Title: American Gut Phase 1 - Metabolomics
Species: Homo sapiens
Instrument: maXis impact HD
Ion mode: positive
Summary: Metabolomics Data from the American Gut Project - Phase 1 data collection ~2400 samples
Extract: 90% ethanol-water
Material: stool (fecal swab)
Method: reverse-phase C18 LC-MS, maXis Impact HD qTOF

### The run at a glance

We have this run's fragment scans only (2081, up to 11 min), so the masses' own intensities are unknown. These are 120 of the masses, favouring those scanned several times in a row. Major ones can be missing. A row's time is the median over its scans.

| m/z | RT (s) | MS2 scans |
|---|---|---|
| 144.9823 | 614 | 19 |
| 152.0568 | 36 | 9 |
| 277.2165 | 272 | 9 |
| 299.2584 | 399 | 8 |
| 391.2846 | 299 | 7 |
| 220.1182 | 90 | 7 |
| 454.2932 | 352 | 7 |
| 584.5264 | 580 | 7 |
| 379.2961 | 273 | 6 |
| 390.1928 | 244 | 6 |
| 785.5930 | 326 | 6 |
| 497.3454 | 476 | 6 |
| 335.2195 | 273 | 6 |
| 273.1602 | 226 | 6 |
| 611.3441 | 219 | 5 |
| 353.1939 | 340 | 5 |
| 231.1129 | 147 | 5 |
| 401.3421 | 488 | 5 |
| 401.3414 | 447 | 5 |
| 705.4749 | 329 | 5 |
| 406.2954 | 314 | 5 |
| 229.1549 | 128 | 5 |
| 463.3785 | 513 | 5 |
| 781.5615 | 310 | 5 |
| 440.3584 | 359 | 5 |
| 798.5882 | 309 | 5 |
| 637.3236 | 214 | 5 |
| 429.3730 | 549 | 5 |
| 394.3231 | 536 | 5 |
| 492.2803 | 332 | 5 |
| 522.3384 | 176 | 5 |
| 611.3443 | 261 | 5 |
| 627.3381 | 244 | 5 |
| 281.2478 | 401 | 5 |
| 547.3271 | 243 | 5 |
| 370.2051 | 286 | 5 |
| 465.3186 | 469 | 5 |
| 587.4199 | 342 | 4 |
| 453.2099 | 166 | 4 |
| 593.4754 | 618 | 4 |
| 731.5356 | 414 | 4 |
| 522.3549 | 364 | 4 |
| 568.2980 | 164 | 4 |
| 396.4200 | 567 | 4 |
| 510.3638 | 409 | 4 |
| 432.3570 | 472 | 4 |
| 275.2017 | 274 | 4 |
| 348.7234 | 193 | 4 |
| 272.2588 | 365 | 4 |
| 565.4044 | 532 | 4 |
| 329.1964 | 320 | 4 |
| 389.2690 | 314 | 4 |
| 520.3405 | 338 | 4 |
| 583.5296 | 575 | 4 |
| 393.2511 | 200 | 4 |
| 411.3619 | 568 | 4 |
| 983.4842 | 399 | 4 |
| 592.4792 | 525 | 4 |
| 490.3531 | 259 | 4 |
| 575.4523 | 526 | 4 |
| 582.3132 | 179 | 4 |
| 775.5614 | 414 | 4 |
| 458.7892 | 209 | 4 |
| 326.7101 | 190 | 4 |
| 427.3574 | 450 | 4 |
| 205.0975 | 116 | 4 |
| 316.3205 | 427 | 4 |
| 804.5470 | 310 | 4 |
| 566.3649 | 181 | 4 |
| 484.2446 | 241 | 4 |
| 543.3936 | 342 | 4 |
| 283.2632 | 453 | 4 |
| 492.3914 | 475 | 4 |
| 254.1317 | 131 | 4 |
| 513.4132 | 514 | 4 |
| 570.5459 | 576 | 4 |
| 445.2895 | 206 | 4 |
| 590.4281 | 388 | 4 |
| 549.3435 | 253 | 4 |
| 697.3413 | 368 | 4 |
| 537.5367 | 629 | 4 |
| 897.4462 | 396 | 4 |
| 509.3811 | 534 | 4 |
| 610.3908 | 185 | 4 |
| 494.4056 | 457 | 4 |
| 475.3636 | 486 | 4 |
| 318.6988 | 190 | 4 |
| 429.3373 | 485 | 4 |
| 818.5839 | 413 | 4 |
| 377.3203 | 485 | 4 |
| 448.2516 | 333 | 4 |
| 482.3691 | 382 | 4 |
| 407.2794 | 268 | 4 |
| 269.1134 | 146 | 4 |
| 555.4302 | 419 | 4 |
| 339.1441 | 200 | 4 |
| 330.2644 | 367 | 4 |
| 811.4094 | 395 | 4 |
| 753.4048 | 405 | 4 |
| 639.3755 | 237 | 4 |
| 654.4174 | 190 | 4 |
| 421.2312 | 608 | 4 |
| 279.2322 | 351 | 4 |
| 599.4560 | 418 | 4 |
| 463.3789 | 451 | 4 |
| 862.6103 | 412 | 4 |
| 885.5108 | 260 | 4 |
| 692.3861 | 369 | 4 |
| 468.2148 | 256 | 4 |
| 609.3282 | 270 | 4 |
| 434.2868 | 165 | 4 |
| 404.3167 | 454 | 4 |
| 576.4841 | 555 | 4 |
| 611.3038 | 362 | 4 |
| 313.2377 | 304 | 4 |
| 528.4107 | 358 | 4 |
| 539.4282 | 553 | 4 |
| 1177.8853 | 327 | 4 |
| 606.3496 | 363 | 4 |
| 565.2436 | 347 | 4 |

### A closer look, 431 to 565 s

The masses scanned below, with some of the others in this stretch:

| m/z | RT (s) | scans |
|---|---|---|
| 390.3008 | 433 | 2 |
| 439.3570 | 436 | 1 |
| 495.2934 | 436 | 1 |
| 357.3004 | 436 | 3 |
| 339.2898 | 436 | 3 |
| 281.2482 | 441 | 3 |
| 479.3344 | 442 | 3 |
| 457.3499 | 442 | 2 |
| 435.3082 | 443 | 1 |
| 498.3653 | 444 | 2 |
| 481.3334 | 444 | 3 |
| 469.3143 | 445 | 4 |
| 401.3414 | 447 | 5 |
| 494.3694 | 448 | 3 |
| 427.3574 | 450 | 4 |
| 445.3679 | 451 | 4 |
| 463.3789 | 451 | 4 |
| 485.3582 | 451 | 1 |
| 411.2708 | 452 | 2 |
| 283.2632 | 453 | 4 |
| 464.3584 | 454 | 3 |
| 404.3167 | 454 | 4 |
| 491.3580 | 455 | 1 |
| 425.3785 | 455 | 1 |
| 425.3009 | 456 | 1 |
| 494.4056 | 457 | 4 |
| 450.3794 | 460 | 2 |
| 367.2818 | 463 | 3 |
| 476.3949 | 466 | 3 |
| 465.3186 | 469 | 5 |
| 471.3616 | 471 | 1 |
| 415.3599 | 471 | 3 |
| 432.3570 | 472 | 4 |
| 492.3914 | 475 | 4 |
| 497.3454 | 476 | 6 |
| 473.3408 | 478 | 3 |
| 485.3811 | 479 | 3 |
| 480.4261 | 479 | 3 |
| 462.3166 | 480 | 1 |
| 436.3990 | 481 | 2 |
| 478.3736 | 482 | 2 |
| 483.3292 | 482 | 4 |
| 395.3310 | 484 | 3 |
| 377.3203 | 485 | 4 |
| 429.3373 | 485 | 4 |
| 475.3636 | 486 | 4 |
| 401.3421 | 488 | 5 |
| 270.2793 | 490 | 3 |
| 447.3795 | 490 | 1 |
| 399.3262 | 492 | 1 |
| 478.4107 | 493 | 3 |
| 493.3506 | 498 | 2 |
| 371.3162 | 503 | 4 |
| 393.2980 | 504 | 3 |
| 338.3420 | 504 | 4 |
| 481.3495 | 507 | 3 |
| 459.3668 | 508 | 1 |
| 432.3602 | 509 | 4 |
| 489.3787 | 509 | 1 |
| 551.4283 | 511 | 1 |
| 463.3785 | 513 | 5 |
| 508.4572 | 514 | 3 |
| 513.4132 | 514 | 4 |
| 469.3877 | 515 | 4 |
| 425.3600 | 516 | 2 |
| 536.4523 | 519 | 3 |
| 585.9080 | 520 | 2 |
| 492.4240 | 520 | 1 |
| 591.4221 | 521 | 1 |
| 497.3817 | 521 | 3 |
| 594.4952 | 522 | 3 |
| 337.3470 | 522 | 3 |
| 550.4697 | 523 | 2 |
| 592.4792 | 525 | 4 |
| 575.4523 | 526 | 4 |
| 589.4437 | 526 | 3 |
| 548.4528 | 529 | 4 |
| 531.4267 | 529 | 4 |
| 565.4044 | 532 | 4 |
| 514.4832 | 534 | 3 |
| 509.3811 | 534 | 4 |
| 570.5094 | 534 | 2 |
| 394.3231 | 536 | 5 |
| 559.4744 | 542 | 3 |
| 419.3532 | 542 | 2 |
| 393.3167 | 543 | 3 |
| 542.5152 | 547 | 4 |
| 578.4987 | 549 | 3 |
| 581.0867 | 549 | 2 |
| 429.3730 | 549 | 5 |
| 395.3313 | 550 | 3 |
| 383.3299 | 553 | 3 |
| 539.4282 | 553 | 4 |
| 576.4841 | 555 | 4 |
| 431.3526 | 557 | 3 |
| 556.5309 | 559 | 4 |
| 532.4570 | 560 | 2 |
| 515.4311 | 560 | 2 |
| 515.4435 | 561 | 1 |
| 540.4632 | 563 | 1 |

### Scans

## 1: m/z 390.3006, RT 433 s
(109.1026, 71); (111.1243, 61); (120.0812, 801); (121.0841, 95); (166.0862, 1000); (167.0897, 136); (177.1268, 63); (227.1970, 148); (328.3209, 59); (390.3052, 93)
Tentatively Phe-C15:0, CCCCCCCCCCCCCCC(=O)NC(Cc1ccccc1)C(=O)O or a related isomer (C24H39NO3, [M+H]+). (p = 0.50). Class: Carboxylic acids and derivatives. A better scan would help confirm this.
Peak formulas, by exact mass:
  390.3052 = C24H40NO3+ (precursor)
  177.1268 = C12H17O+
  166.0862 = C9H12NO2+
  120.0812 = C8H10N+

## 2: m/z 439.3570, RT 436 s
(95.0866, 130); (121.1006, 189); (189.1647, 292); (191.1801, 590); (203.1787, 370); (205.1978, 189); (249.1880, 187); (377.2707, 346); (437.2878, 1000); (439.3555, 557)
Tentative composition C30H47O2+. A better scan would help confirm this.

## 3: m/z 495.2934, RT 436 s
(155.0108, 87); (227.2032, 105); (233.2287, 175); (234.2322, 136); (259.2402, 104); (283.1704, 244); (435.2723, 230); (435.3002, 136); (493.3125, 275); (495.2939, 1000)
Tentative composition C25H44NaO8+.

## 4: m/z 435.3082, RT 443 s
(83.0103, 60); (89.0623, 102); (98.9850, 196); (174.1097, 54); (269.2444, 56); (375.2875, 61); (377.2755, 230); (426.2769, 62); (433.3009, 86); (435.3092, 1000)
Losses from the precursor: C2H4O2 to 375.2875.

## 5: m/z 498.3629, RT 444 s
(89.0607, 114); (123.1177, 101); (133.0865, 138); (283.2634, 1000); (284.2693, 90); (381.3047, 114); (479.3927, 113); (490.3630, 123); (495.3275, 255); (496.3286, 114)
Tentative composition C28H52NO4S+. A better scan would help confirm this. (p = 0.60).
Peak formulas, by exact mass:
  283.2634 = C18H35O2+
  123.1177 = C9H15+

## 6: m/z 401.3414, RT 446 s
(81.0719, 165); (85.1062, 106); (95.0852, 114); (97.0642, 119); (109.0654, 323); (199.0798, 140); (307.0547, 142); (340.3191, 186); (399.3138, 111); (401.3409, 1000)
The ion is C27H45O2+.

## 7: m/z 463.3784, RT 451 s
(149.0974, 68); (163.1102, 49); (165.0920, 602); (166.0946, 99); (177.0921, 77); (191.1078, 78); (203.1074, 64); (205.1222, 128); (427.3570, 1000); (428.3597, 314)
Likely formula C29H50O4 ([M+H]+, ion C29H51O4+). A better scan would help confirm this. (p = 0.74).
Peak formulas, by exact mass:
  427.3570 = C29H47O2+ loss of 2 H2O
  205.1222 = C13H17O2+
  203.1074 = C13H15O2+
  177.0921 = C11H13O2+
  165.0920 = C10H13O2+

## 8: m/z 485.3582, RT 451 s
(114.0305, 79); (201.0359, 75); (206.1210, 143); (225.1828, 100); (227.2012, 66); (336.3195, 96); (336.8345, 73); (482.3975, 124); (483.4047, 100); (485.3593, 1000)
The ion is C29H50NaO4+. This ion alone may not settle the call.

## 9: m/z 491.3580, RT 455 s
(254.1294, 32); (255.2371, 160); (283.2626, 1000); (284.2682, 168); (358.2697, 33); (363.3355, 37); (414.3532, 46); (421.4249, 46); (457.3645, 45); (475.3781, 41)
Tentatively CCCCCCCCCCCCCCCC(=O)OCCOCCOCCOCCOCC(=O)O or a related isomer (C26H50O8, [M+H]+). A better scan would help confirm this. (p = 0.67).
Peak formulas, by exact mass:
  283.2626 = C18H35O2+

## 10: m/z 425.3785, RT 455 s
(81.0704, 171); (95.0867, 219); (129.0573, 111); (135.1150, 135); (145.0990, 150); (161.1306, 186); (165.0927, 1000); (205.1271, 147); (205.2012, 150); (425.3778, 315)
Tentative composition C30H49O+.

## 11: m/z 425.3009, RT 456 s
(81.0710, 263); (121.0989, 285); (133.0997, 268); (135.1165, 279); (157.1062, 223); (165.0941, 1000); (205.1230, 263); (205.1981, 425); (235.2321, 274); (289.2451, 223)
Small ions: 135.1165 C10H15+.

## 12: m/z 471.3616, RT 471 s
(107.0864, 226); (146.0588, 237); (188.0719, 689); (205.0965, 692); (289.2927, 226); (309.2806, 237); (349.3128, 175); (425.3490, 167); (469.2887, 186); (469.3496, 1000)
Small ions: 107.0864 C8H11+.

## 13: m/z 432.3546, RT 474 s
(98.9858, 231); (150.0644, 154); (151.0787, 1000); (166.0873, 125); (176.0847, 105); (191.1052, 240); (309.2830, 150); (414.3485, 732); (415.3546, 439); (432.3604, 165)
No annotation.

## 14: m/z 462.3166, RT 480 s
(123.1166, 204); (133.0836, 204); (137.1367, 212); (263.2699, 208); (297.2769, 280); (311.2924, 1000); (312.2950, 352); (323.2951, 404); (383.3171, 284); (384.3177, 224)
Small ions: 123.1166 C9H15+.

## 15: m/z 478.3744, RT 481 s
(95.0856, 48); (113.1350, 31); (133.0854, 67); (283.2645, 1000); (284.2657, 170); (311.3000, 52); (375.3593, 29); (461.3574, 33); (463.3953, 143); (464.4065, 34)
Ranked ion formulas (unconfirmed): C25H52NO7+, score 0.22.

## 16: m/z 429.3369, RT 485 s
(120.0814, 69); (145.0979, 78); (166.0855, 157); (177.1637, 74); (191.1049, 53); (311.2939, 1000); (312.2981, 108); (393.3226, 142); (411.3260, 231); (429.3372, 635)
The ion is C28H45O3+. (p = 0.99).
Peak formulas, by exact mass:
  429.3372 = C28H45O3+ (precursor)
  411.3260 = C28H43O2+ loss of H2O
  311.2939 = C20H39O2+ loss of C8H6O
  177.1637 = C13H21+

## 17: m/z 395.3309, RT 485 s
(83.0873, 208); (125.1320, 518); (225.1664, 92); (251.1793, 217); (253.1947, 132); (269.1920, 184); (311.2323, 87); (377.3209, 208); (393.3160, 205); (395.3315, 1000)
Tentative composition C28H43O+. A better scan would help confirm this. (p = 0.80).
Peak formulas, by exact mass:
  395.3315 = C28H43O+ (precursor)
  377.3209 = C28H41+ loss of H2O
  253.1947 = C19H25+ loss of C9H18O
  251.1793 = C19H23+ loss of C9H20O
  125.1320 = C9H17+
Chance of each structure for C28H42O [M+H]+:
  dehydroergosterol, CC(C)C(C)C=CC(C)C1CCC2C3=CC=C4CC(O)CCC4(C)C3=CCC21C: 0.10
  CC(C)C(C)C=CC(C)C1CC=C2C3=C(CCC21C)C1(C)CCC(O)CC1=CC3: 0.07
  24-methylcholesta-5,7,14,22-tetraen-3beta-ol, CC(C)C(C)C=CC(C)C1CC=C2C3=CC=C4CC(O)CCC4(C)C3CCC21C: 0.06
  CC(C)C(C)C=CC(C)C1CCC2C3=CC(O)C45CC4CCC5(C)C3=CCC21C: 0.04
  none of these: 0.73

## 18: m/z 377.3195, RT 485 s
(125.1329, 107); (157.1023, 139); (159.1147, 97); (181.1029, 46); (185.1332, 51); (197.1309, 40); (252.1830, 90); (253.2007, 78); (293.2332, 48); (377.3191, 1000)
Tentative composition C28H41+. A better scan would help confirm this.

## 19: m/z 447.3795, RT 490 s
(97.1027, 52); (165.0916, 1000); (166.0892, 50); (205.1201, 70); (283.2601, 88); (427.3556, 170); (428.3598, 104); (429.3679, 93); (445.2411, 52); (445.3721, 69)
Small ions: 165.0916 C10H13O2+. Ranked ion formulas (unconfirmed): C24H51N2O5+, score 0.38.

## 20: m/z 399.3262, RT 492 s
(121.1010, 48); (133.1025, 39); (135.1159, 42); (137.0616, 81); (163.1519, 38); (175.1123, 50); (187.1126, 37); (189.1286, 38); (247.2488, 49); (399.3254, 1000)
Tentative composition C27H43O2+.

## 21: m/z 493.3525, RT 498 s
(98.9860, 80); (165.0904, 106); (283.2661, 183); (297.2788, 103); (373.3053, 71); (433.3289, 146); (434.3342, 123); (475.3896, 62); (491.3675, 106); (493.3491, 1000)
Tentative composition C27H50NaO6+. A better scan would help confirm this.

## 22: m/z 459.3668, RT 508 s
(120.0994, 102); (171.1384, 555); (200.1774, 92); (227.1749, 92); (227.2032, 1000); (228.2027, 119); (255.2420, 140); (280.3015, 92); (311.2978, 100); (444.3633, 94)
Tentative composition C26H51O6+. A better scan would help confirm this. Much of the strong signal is not assigned to this ion.

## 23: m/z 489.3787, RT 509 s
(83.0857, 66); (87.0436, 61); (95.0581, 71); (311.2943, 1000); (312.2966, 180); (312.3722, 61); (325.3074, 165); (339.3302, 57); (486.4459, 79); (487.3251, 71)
The ion is C27H53O7+. (p = 0.95).
Peak formulas, by exact mass:
  311.2943 = C20H39O2+ loss of C7H14O5
  87.0436 = C4H7O2+
  83.0857 = C6H11+

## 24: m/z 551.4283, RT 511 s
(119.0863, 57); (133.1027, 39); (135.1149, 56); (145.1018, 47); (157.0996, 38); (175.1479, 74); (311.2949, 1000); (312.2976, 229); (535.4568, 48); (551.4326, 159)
The ion is C40H55O+. A better scan would help confirm this. Much of the strong signal is not assigned to this ion.

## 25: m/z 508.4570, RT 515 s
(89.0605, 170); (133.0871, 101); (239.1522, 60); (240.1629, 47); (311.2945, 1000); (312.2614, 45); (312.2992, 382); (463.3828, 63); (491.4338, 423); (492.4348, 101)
Tentative composition C28H62NO6+. This ion alone may not settle the call. Much of the strong signal is not assigned to this ion.

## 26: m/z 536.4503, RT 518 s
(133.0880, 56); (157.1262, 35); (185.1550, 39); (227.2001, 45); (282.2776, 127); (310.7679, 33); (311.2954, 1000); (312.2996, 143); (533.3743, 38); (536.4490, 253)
Tentative composition C29H62NO7+. A better scan would help confirm this. Much of the strong signal is not assigned to this ion.

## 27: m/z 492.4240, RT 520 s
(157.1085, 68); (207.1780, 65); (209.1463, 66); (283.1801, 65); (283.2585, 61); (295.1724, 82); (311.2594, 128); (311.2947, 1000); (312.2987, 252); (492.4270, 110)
Small ions: 157.1085 C6H13N4O+.

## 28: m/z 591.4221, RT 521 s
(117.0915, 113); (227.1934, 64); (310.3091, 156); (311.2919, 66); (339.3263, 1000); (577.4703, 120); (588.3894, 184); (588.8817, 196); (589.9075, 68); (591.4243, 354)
Small ions: 117.0915 C6H13O2+.

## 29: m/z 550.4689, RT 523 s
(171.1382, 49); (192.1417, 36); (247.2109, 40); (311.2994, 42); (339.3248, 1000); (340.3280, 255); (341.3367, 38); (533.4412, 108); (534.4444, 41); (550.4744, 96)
Likely formula C30H60O7 ([M+NH4]+, ion C30H64NO7+). Much of the strong signal is not assigned to this ion.

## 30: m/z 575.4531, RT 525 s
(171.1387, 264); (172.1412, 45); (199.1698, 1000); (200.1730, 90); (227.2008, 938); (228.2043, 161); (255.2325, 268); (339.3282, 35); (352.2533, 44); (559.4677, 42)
Likely CCCCCCCCCCCC(=O)OCCOCCOCCOCCOCCOC(=O)CCCCCCCCC or a close isomer (C32H62O8, [M+H]+). (p = 0.71). Class: Glycerolipids.
Peak formulas, by exact mass:
  255.2325 = C16H31O2+
  227.2008 = C14H27O2+
  199.1698 = C12H23O2+
  171.1387 = C10H19O2+

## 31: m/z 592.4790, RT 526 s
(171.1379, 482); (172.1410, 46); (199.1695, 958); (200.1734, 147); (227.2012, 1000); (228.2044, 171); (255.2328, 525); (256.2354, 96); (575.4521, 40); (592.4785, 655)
Elutes with scan 30, and together they fit one molecule, C32H62O8, as [M+H]+ there and [M+NH4]+ here. The ion is then C32H66NO8+.
Peak formulas, by exact mass:
  592.4785 = C32H66NO8+ (precursor)
  575.4521 = C32H63O8+ loss of NH3
  255.2328 = C16H31O2+
  227.2012 = C14H27O2+
  199.1695 = C12H23O2+
  171.1379 = C10H19O2+

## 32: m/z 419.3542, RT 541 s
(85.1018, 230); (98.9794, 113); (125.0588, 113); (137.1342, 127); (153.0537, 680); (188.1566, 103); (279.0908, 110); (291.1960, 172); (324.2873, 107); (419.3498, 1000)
Small ions: 85.1018 C6H13+.

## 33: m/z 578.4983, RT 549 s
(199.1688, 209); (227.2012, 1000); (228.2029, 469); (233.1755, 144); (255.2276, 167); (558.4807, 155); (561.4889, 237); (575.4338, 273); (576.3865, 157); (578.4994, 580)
No annotation.

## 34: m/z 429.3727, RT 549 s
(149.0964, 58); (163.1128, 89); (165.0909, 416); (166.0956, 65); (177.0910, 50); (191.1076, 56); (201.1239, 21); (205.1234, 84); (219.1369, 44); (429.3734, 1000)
The ion is C29H49O2+. (p = 0.98). Class: Prenol lipids.
Peak formulas, by exact mass:
  429.3734 = C29H49O2+ (precursor)
  205.1234 = C13H17O2+
  191.1076 = C12H15O2+
  177.0910 = C11H13O2+
  165.0909 = C10H13O2+
  163.1128 = C11H15O+
  149.0964 = C10H13O+

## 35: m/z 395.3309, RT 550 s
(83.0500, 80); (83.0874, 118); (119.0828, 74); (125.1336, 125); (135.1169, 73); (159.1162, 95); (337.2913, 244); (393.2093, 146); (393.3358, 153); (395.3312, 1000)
Tentative composition C28H43O+. This ion alone may not settle the call.

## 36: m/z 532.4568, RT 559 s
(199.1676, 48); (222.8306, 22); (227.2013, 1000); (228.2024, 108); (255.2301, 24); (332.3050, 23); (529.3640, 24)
Tentative composition C30H62NO6+. A better scan would help confirm this. (p = 0.81).
Peak formulas, by exact mass:
  227.2013 = C14H27O2+

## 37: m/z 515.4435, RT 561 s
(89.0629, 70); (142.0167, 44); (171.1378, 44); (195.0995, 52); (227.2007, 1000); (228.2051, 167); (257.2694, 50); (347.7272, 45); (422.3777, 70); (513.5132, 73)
Tentative composition C32H60NaO3+. This ion alone may not settle the call. (p = 0.87).
Peak formulas, by exact mass:
  227.2007 = C14H27O2+
  195.0995 = C9H16NaO3+
  171.1378 = C10H19O2+

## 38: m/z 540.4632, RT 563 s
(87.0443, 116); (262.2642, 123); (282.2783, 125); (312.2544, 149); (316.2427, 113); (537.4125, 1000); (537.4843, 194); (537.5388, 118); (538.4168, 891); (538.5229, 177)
Tentative composition C32H62NO5+. Much of the strong signal is not assigned to this ion.

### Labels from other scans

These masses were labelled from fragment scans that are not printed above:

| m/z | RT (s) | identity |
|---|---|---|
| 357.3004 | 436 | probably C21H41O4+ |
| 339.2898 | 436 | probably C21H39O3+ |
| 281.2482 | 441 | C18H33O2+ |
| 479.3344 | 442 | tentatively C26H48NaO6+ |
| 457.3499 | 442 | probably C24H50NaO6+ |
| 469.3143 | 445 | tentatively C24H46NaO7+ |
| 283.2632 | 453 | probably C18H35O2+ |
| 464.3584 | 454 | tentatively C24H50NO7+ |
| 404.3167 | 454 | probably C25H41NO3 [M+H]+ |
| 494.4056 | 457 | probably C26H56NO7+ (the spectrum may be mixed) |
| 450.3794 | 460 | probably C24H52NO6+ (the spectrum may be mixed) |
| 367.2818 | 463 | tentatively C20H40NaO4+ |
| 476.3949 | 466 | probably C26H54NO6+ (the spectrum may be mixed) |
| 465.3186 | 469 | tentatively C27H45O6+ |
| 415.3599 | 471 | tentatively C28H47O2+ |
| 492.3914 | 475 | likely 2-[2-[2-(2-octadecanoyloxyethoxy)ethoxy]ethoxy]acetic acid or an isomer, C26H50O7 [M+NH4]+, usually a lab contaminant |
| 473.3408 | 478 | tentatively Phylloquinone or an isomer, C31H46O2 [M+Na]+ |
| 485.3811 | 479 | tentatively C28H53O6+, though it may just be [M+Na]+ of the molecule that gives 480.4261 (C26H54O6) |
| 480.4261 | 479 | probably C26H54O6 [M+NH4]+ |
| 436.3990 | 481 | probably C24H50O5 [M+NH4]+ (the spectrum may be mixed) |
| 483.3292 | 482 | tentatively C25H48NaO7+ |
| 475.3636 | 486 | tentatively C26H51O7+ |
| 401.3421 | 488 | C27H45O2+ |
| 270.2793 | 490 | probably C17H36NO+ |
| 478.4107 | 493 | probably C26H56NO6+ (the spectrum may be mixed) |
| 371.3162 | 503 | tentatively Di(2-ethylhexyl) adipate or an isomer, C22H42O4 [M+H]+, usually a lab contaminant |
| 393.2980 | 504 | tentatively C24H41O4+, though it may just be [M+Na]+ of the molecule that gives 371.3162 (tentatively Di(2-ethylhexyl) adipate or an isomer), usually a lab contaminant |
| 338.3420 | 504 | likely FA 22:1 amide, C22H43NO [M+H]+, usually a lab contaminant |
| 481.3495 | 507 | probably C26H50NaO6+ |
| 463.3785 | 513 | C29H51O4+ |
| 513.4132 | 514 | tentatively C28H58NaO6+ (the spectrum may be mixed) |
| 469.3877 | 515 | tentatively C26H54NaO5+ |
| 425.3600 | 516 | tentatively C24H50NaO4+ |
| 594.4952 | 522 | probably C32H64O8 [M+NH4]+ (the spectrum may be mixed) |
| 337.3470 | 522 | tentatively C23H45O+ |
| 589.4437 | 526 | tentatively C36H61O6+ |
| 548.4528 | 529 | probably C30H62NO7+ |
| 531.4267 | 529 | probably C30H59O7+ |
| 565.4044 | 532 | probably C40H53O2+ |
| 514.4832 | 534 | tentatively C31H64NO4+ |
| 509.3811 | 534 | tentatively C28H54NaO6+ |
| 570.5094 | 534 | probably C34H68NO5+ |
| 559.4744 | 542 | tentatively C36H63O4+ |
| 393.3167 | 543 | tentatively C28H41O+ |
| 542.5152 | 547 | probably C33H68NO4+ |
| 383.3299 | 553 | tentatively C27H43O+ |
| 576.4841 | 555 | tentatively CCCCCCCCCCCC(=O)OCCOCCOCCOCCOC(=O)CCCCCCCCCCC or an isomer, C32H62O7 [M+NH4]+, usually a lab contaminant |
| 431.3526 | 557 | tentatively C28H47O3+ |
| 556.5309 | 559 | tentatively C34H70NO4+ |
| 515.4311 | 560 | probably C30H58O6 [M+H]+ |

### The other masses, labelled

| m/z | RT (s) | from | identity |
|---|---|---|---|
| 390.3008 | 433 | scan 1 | tentatively Phe-C15:0 or an isomer, C24H39NO3 [M+H]+ |
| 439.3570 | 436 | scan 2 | tentatively C30H47O2+ |
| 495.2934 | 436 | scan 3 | tentatively C25H44NaO8+ |
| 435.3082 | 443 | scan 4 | no label |
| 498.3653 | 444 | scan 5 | tentatively C28H52NO4S+ |
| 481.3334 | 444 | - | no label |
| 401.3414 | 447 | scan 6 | probably C27H45O2+ |
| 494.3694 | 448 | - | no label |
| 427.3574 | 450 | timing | probably [M+H-2H2O]+ of the molecule that gives 463.3789 (C29H50O4) |
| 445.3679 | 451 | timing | probably [M+H-H2O]+ of the molecule that gives 463.3789 (C29H50O4) |
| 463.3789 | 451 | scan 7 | probably C29H50O4 [M+H]+ |
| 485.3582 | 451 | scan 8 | probably C29H50NaO4+ |
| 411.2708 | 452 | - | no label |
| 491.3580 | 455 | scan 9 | tentatively CCCCCCCCCCCCCCCC(=O)OCCOCCOCCOCCOCC(=O)O or an isomer, C26H50O8 [M+H]+, usually a lab contaminant |
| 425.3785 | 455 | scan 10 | tentatively C30H49O+ |
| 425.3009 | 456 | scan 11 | no label |
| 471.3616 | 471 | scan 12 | no label |
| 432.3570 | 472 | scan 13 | no label |
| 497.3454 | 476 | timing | probably [M+Na]+ of the molecule that gives 492.3914 (C26H50O7), usually a lab contaminant |
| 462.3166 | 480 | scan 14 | no label |
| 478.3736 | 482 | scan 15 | no label |
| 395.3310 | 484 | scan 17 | tentatively C28H43O+ |
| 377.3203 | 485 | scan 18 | tentatively C28H41+ |
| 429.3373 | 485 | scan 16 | C28H45O3+ |
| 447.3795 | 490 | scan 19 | no label |
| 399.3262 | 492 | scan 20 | tentatively C27H43O2+ |
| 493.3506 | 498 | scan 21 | tentatively C27H50NaO6+ |
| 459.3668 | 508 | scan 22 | tentatively C26H51O6+ (the spectrum may be mixed) |
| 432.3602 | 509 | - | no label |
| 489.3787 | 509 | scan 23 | C27H53O7+ |
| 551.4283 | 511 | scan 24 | probably C40H55O+ (the spectrum may be mixed) |
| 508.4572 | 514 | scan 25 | tentatively C28H62NO6+ (the spectrum may be mixed) |
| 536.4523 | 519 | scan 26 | tentatively C29H62NO7+ (the spectrum may be mixed) |
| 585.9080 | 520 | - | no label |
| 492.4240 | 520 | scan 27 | no label |
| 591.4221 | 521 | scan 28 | no label |
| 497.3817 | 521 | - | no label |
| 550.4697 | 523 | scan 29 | probably C30H60O7 [M+NH4]+ (the spectrum may be mixed) |
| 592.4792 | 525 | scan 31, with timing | probably [M+NH4]+ of the molecule that gives 575.4523 (C32H62O8), usually a lab contaminant |
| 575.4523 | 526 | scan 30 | likely CCCCCCCCCCCC(=O)OCCOCCOCCOCCOCCOC(=O)CCCCCCCCC or an isomer, C32H62O8 [M+H]+, usually a lab contaminant |
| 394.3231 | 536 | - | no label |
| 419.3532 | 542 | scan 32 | no label |
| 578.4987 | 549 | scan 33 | no label |
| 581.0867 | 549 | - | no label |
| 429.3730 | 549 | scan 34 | C29H49O2+ |
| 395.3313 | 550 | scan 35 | tentatively C28H43O+ |
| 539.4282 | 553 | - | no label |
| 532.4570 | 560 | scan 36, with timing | probably [M+NH4]+ of the molecule that gives 515.4311 (C30H58O6) |
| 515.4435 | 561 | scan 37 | tentatively C32H60NaO3+ |
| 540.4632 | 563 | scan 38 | tentatively C32H62NO5+ (the spectrum may be mixed) |

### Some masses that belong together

- At 451 s, 3 masses probably come from one molecule, C29H50O4: 463.3789 [M+H]+, 445.3679 [M+H-H2O]+ and 427.3574 [M+H-2H2O]+.
- At 475 s, 2 masses probably come from one molecule, likely 2-[2-[2-(2-octadecanoyloxyethoxy)ethoxy]ethoxy]acetic acid or an isomer (C26H50O7), usually a lab contaminant: 492.3914 [M+NH4]+ and 497.3454 [M+Na]+.
- At 526 s, 2 masses probably come from one molecule, likely CCCCCCCCCCCC(=O)OCCOCCOCCOCCOCCOC(=O)CCCCCCCCC or an isomer (C32H62O8), usually a lab contaminant: 575.4523 [M+H]+ and 592.4792 [M+NH4]+.
- At 560 s, 2 masses probably come from one molecule, C30H58O6: 515.4311 [M+H]+ and 532.4570 [M+NH4]+.